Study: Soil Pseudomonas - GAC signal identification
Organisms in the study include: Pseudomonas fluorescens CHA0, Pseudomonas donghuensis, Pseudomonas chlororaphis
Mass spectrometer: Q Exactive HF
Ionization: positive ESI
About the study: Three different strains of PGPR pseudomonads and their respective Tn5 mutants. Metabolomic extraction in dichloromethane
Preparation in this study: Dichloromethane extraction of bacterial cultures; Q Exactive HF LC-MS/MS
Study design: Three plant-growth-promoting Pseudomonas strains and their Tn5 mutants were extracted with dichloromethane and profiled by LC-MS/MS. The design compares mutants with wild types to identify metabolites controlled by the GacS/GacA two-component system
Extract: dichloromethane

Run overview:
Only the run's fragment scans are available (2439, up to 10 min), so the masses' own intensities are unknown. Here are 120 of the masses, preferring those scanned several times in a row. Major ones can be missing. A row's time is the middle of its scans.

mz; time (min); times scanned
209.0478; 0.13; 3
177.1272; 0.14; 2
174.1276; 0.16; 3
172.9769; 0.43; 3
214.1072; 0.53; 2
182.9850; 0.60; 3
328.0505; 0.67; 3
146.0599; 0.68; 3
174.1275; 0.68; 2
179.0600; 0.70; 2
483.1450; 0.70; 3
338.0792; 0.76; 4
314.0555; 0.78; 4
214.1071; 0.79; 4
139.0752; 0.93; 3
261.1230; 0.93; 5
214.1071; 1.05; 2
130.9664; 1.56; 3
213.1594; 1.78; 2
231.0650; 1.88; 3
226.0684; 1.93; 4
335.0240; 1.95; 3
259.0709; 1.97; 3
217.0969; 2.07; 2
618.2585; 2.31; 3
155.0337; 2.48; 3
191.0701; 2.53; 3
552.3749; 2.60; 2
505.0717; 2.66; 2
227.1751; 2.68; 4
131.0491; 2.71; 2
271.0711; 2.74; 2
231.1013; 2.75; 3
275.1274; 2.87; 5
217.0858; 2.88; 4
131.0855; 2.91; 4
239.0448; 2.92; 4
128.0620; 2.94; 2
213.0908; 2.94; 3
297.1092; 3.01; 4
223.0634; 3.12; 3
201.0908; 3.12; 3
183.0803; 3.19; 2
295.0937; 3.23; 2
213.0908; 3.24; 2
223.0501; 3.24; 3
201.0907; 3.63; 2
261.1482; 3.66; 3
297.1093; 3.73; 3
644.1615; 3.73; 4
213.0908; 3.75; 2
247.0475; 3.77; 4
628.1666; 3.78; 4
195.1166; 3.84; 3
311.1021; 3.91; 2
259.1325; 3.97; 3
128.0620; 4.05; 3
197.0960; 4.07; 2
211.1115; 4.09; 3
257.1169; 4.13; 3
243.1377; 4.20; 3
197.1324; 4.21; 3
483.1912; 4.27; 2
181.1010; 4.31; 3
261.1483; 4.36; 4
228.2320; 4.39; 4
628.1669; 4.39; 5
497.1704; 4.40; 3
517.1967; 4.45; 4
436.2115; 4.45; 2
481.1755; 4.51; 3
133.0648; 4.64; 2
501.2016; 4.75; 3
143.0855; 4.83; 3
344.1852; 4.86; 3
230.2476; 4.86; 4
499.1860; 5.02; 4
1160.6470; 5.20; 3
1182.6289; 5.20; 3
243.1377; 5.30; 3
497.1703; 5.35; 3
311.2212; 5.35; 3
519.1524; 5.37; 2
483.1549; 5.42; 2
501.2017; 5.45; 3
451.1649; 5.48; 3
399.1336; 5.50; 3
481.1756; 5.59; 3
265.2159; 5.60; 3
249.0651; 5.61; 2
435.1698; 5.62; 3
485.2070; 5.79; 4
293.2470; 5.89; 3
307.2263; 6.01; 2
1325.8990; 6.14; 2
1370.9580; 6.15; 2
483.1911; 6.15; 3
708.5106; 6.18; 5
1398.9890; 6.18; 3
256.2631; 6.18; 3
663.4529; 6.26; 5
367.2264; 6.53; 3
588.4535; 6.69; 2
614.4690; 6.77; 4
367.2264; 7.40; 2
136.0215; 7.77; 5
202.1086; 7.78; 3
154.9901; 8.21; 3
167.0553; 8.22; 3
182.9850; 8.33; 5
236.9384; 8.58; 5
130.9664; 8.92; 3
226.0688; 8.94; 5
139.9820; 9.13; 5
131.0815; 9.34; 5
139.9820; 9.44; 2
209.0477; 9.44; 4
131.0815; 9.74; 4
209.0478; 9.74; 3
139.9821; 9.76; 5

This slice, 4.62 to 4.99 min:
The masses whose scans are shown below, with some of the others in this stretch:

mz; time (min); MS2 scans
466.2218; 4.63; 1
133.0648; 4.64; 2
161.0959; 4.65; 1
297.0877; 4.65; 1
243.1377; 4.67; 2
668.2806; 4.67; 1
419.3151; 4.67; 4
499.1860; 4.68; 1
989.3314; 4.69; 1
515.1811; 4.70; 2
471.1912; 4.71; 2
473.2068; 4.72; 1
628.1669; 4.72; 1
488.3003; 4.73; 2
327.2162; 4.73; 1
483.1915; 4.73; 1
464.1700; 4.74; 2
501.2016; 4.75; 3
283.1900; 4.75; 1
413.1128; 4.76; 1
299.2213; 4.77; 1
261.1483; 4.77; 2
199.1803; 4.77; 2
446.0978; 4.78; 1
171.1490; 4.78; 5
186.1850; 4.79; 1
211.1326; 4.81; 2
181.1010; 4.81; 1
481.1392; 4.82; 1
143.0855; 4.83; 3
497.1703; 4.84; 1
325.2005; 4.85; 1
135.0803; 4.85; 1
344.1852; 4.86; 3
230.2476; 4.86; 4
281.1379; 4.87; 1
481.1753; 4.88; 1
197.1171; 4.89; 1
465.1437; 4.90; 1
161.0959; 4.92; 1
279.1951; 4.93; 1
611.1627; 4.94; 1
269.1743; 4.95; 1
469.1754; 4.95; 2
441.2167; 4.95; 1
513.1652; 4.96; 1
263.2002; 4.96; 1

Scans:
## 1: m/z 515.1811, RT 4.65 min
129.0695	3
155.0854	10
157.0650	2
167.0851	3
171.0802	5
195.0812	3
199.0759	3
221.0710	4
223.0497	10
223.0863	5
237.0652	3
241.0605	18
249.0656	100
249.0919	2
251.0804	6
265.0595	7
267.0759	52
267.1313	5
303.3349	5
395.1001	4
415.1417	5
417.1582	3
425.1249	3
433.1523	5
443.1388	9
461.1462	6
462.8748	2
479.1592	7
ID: Best ion formula, uncertain: C29H27N2O7+. A better scan would help confirm this. Estimated probability 0.75.
Fragment ions:
155.0854 = C12H11+
171.0802 = C12H11O+
221.0710 = C14H9N2O+
223.0497 = C13H7N2O2+
223.0863 = C14H11N2O+
241.0605 = C13H9N2O3+
249.0656 = C15H9N2O2+
267.0759 = C15H11N2O3+
443.1388 = C29H19N2O3+

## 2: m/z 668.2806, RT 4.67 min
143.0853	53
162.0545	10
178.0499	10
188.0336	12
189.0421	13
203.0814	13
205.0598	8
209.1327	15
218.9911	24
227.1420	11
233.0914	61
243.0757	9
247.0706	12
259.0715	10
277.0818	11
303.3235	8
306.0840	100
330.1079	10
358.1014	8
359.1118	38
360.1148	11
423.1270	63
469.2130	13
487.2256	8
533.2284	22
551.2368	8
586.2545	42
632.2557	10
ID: By mass alone: 143.0853 C11H11+.

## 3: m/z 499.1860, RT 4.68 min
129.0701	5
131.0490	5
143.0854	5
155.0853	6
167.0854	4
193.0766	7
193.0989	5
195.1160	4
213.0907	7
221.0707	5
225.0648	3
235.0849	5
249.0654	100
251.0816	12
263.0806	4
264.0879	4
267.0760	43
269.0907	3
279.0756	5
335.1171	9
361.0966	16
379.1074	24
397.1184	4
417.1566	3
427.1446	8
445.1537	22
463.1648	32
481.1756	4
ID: Best ion formula, uncertain: C29H27N2O6+. Estimated probability 0.77.
Fragment ions:
129.0701 = C10H9+
131.0490 = C9H7O+
143.0854 = C11H11+
155.0853 = C12H11+
193.0766 = C13H9N2+
213.0907 = C14H13O2+
221.0707 = C14H9N2O+
249.0654 = C15H9N2O2+
251.0816 = C15H11N2O2+
267.0760 = C15H11N2O3+
379.1074 = C24H15N2O3+ loss of C5H12O3
427.1446 = C29H19N2O2+
445.1537 = C26H23NO6+•
463.1648 = C29H23N2O4+ loss of 2 H2O
481.1756 = C29H25N2O5+ loss of H2O

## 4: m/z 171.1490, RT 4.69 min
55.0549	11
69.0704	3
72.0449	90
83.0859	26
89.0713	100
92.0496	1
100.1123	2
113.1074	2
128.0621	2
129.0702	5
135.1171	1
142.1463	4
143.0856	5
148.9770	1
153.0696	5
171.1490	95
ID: C9H19N2O+; most likely C9H18N2O as [M+H]+. No structure assigned. Estimated probability 0.89.
Candidates for C9H18N2O [M+H]+, with the chance of each:
0.28 3-Cyclohexyl-1,1-dimethylurea, CN(C)C(=O)NC1CCCCC1
0.72 not listed
Fragment ions:
55.0549 = C4H7+ loss of C5H12N2O
72.0449 = C3H6NO+ loss of C6H13N
83.0859 = C6H11+ loss of C3H8N2O
89.0713 = C3H9N2O+ loss of C6H10
171.1490 = precursor

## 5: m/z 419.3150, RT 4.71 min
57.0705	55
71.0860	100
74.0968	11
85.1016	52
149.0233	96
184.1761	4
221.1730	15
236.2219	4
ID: C26H43O4+; most likely C26H42O4 as [M+H]+. No structure assigned. Estimated probability 0.97. Class: Benzene and substituted derivatives.
Fragment ions:
57.0705 = C4H9+
71.0860 = C5H11+
85.1016 = C6H13+
149.0233 = C8H5O3+

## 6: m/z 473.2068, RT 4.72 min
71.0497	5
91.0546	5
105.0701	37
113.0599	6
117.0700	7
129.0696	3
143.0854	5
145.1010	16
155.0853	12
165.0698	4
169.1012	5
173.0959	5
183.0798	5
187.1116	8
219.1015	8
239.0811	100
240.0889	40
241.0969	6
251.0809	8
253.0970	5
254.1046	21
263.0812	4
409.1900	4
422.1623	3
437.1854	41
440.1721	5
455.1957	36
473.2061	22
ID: C28H29N2O5+; most likely C28H28N2O5 as [M+H]+. No structure assigned. Estimated probability 0.79.
Fragment ions:
71.0497 = C4H7O+
91.0546 = C7H7+
105.0701 = C8H9+
113.0599 = C6H9O2+
117.0700 = C9H9+
143.0854 = C11H11+
145.1010 = C11H13+
155.0853 = C12H11+
169.1012 = C13H13+
173.0959 = C12H13O+
183.0798 = C13H11O+
187.1116 = C13H15O+
219.1015 = C13H15O3+
239.0811 = C14H11N2O2+
240.0889 = C14H12N2O2+•
241.0969 = C14H13N2O2+
251.0809 = C15H11N2O2+
253.0970 = C15H13N2O2+
254.1046 = C15H14N2O2+•
263.0812 = C16H11N2O2+
437.1854 = C28H25N2O3+ loss of 2 H2O
455.1957 = C28H27N2O4+ loss of H2O
473.2061 = precursor

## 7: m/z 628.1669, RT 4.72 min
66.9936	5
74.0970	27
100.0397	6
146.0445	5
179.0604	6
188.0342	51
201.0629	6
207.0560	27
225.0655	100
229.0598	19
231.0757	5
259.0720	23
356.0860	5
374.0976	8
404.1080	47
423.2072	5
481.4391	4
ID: Best ion formula, uncertain: C31H26N5O10+. Estimated probability 0.58.
Fragment ions:
74.0970 = C4H12N+
100.0397 = C4H6NO2+
146.0445 = C5H8NO4+
179.0604 = C12H7N2+
188.0342 = C10H6NO3+
201.0629 = C6H9N4O4+
207.0560 = C13H7N2O+
225.0655 = C13H9N2O2+
229.0598 = C10H7N5O2+•
259.0720 = C13H11N2O4+

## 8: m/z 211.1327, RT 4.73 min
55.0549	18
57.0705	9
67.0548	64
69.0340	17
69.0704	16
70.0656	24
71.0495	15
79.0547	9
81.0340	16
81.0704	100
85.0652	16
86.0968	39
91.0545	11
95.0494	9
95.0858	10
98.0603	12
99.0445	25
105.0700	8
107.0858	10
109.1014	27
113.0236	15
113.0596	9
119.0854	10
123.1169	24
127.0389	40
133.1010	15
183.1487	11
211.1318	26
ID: By mass alone: 133.1010 C10H13+, 127.0389 C6H7O3+, 123.1169 C9H15+, 119.0854 C9H11+, 113.0596 C6H9O2+, 113.0236 C5H5O3+, 109.1014 C8H13+, 107.0858 C8H11+, 105.0700 C8H9+, 99.0445 C5H7O2+, 95.0858 C7H11+, 95.0494 C6H7O+, 91.0545 C7H7+, 86.0968 C5H12N+, 85.0652 C5H9O+, 81.0704 C6H9+, 81.0340 C5H5O+, 79.0547 C6H7+, 71.0495 C4H7O+, 69.0704 C5H9+, 69.0340 C4H5O+. Often a marker: 86.0968 (leucine or isoleucine immonium); isomers are possible.

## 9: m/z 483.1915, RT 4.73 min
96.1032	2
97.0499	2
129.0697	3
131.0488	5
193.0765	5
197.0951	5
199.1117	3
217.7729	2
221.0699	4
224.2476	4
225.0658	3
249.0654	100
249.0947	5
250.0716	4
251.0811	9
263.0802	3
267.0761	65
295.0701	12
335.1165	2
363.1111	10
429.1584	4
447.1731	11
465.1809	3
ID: Best ion formula, uncertain: C29H27N2O5+. This ion alone may not settle the call. Estimated probability 0.83.
Fragment ions:
131.0488 = C9H7O+
193.0765 = C13H9N2+
249.0654 = C15H9N2O2+
251.0811 = C15H11N2O2+
267.0761 = C15H11N2O3+

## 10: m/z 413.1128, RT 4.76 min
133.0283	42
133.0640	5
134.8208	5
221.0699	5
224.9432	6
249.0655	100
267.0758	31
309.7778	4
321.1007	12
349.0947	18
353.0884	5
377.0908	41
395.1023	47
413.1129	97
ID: C24H17N2O5+; most likely C24H16N2O5 as [M+H]+. No structure assigned. Estimated probability 0.88.
Fragment ions:
133.0283 = C8H5O2+
133.0640 = C9H9O+
249.0655 = C15H9N2O2+ loss of C9H8O3
267.0758 = C15H11N2O3+ loss of C9H6O2
349.0947 = C20H15NO5+•
395.1023 = C24H15N2O4+ loss of H2O
413.1129 = precursor

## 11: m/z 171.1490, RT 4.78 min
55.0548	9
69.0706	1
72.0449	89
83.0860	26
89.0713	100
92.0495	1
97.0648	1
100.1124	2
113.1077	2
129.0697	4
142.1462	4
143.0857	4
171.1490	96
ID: C9H19N2O+; most likely C9H18N2O as [M+H]+. No structure assigned. Estimated probability 0.90.
Candidates for C9H18N2O [M+H]+, with the chance of each:
0.28 3-Cyclohexyl-1,1-dimethylurea, CN(C)C(=O)NC1CCCCC1
0.72 not listed
Fragment ions:
55.0548 = C4H7+ loss of C5H12N2O
72.0449 = C3H6NO+ loss of C6H13N
83.0860 = C6H11+ loss of C3H8N2O
89.0713 = C3H9N2O+ loss of C6H10
171.1490 = precursor

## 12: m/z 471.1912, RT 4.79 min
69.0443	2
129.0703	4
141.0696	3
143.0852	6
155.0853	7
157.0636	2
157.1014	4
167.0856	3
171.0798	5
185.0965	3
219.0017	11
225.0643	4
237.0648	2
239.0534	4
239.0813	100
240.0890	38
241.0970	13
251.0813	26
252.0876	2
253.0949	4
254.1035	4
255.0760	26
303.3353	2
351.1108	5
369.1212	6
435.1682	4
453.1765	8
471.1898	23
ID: C28H27N2O5+; most likely C28H26N2O5 as [M+H]+. No structure assigned. Estimated probability 0.73.
Fragment ions:
129.0703 = C10H9+
143.0852 = C11H11+
155.0853 = C12H11+
171.0798 = C12H11O+
239.0813 = C14H11N2O2+
240.0890 = C14H12N2O2+•
241.0970 = C14H13N2O2+
251.0813 = C15H11N2O2+
254.1035 = C12H16NO5+
255.0760 = C14H11N2O3+
471.1898 = precursor

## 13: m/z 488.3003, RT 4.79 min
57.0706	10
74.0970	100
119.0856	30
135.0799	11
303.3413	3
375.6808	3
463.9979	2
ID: By mass alone: 119.0856 C9H11+, 74.0970 C4H12N+. Formula candidates: C28H42NO6+ 0.47.

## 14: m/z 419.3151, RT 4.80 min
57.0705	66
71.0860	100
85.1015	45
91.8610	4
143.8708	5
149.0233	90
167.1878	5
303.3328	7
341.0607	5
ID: C26H43O4+; most likely C26H42O4 as [M+H]+. No structure assigned. Estimated probability 0.97. Class: Benzene and substituted derivatives.
Fragment ions:
57.0705 = C4H9+
71.0860 = C5H11+
85.1015 = C6H13+
149.0233 = C8H5O3+

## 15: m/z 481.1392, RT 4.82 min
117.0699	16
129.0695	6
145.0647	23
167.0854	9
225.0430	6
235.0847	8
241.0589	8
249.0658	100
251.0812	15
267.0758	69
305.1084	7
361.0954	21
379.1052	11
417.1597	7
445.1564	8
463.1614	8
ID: By mass alone: 145.0647 C10H9O+, 129.0695 C10H9+, 117.0699 C9H9+.

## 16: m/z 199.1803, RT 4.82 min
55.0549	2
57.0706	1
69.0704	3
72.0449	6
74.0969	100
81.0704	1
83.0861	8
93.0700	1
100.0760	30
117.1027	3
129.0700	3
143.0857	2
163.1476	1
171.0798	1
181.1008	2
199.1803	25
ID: C11H23N2O+; most likely C11H22N2O as [M+H]+. No structure assigned. Estimated probability 0.96.
Candidates for C11H22N2O [M+H]+, with the chance of each:
0.20 3-cyclohexyl-1,1-diethylurea, CCN(CC)C(=O)NC1CCCCC1
0.80 not listed
Fragment ions:
72.0449 = C3H6NO+ loss of C8H17N
74.0969 = C4H12N+ loss of C7H11NO
83.0861 = C6H11+ loss of C5H12N2O
100.0760 = C5H10NO+ loss of C6H13N
199.1803 = precursor

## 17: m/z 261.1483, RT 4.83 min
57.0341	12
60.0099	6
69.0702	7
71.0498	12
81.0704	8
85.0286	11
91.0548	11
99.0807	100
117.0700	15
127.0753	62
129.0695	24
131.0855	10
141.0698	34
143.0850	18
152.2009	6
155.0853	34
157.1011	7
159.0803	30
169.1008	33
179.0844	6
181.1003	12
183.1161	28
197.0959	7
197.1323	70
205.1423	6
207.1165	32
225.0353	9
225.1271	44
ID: Best ion formula, uncertain: C16H21O3+. A better scan would help confirm this. Estimated probability 0.87.
Candidates, with the chance of each:
0.09 O=C(O)CCCCCc1ccccc1CCCC(=O)O as [M+H-H2O]+ (in silico)
0.05 Lahorenoic acid A, CC(=O)C=Cc1ccccc1CCCCCC(=O)O as [M+H]+
0.86 not listed
Fragment ions:
57.0341 = C3H5O+
69.0702 = C5H9+ loss of C11H12O3
71.0498 = C4H7O+ loss of C12H14O2
81.0704 = C6H9+ loss of C10H12O3
85.0286 = C4H5O2+ loss of C12H16O
91.0548 = C7H7+ loss of C9H14O3
99.0807 = C6H11O+ loss of C10H10O2
117.0700 = C9H9+ loss of C7H12O3
127.0753 = C7H11O2+ loss of C9H10O
129.0695 = C10H9+ loss of C6H12O3
131.0855 = C10H11+ loss of C6H10O3
141.0698 = C11H9+ loss of C5H12O3
143.0850 = C11H11+ loss of C5H10O3
155.0853 = C12H11+ loss of C4H10O3
157.1011 = C12H13+ loss of C4H8O3
159.0803 = C11H11O+ loss of C5H10O2
169.1008 = C13H13+ loss of C3H8O3
183.1161 = C14H15+ loss of C2H6O3
197.0959 = C14H13O+
197.1323 = C15H17+ loss of CH2O2 + H2O
207.1165 = C16H15+ loss of 3 H2O
225.1271 = C16H17O+ loss of 2 H2O

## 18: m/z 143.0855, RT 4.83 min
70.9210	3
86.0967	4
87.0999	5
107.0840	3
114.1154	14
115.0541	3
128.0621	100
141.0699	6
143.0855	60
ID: Composition C11H11+; not identified further. Estimated probability 0.97.
Fragment ions:
128.0621 = C10H8+•
143.0855 = precursor

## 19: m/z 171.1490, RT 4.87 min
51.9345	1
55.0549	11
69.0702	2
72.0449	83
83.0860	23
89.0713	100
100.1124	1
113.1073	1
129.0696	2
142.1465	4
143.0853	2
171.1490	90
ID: C9H19N2O+; most likely C9H18N2O as [M+H]+. No structure assigned. Estimated probability 0.90.
Candidates for C9H18N2O [M+H]+, with the chance of each:
0.28 3-Cyclohexyl-1,1-dimethylurea, CN(C)C(=O)NC1CCCCC1
0.72 not listed
Fragment ions:
55.0549 = C4H7+ loss of C5H12N2O
72.0449 = C3H6NO+ loss of C6H13N
83.0860 = C6H11+ loss of C3H8N2O
89.0713 = C3H9N2O+ loss of C6H10
171.1490 = precursor

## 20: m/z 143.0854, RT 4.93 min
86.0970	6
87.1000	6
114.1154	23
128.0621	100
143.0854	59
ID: Composition C11H11+; not identified further. Estimated probability 0.97.
Fragment ions:
128.0621 = C10H8+•
143.0854 = precursor

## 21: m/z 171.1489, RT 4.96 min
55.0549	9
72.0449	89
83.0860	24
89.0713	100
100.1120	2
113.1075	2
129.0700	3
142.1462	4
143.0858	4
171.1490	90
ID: C9H19N2O+; most likely C9H18N2O as [M+H]+. No structure assigned. Estimated probability 0.90.
Candidates for C9H18N2O [M+H]+, with the chance of each:
0.28 3-Cyclohexyl-1,1-dimethylurea, CN(C)C(=O)NC1CCCCC1
0.72 not listed
Fragment ions:
55.0549 = C4H7+ loss of C5H12N2O
72.0449 = C3H6NO+ loss of C6H13N
83.0860 = C6H11+ loss of C3H8N2O
89.0713 = C3H9N2O+ loss of C6H10
171.1490 = precursor

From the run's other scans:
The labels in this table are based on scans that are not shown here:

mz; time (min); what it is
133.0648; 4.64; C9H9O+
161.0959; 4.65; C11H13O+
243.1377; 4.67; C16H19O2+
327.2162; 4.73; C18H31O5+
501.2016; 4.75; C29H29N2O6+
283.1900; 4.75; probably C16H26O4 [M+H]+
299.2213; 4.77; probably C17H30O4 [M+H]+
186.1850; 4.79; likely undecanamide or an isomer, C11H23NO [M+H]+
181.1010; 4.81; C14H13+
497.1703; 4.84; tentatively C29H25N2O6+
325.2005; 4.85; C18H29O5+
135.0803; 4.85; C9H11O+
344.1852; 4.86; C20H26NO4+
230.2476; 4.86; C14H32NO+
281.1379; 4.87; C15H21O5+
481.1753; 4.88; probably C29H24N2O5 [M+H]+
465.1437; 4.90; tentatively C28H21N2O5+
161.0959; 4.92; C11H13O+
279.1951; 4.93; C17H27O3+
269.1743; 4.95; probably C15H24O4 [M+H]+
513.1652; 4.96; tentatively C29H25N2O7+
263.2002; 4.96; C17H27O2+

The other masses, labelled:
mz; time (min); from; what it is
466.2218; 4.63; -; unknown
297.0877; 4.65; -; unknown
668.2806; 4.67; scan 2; unknown
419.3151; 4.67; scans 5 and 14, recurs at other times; probably C26H42O4 [M+H]+ (perhaps background, or a peak's tail)
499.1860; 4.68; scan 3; tentatively C29H27N2O6+
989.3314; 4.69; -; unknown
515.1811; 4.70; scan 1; tentatively C29H27N2O7+
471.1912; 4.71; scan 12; probably C28H26N2O5 [M+H]+
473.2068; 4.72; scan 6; probably C28H28N2O5 [M+H]+
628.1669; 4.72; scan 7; tentatively C31H26N5O10+
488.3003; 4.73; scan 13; unknown
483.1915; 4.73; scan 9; tentatively C29H27N2O5+
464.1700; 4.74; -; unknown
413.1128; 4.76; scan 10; probably C24H16N2O5 [M+H]+
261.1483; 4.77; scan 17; tentatively C16H21O3+
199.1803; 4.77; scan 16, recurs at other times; probably C11H22N2O [M+H]+ (perhaps background, or a peak's tail)
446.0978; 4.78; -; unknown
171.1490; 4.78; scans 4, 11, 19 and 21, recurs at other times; probably C9H18N2O [M+H]+ (perhaps background, or a peak's tail)
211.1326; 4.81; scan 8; unknown
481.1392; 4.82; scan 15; unknown
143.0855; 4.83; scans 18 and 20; C11H11+
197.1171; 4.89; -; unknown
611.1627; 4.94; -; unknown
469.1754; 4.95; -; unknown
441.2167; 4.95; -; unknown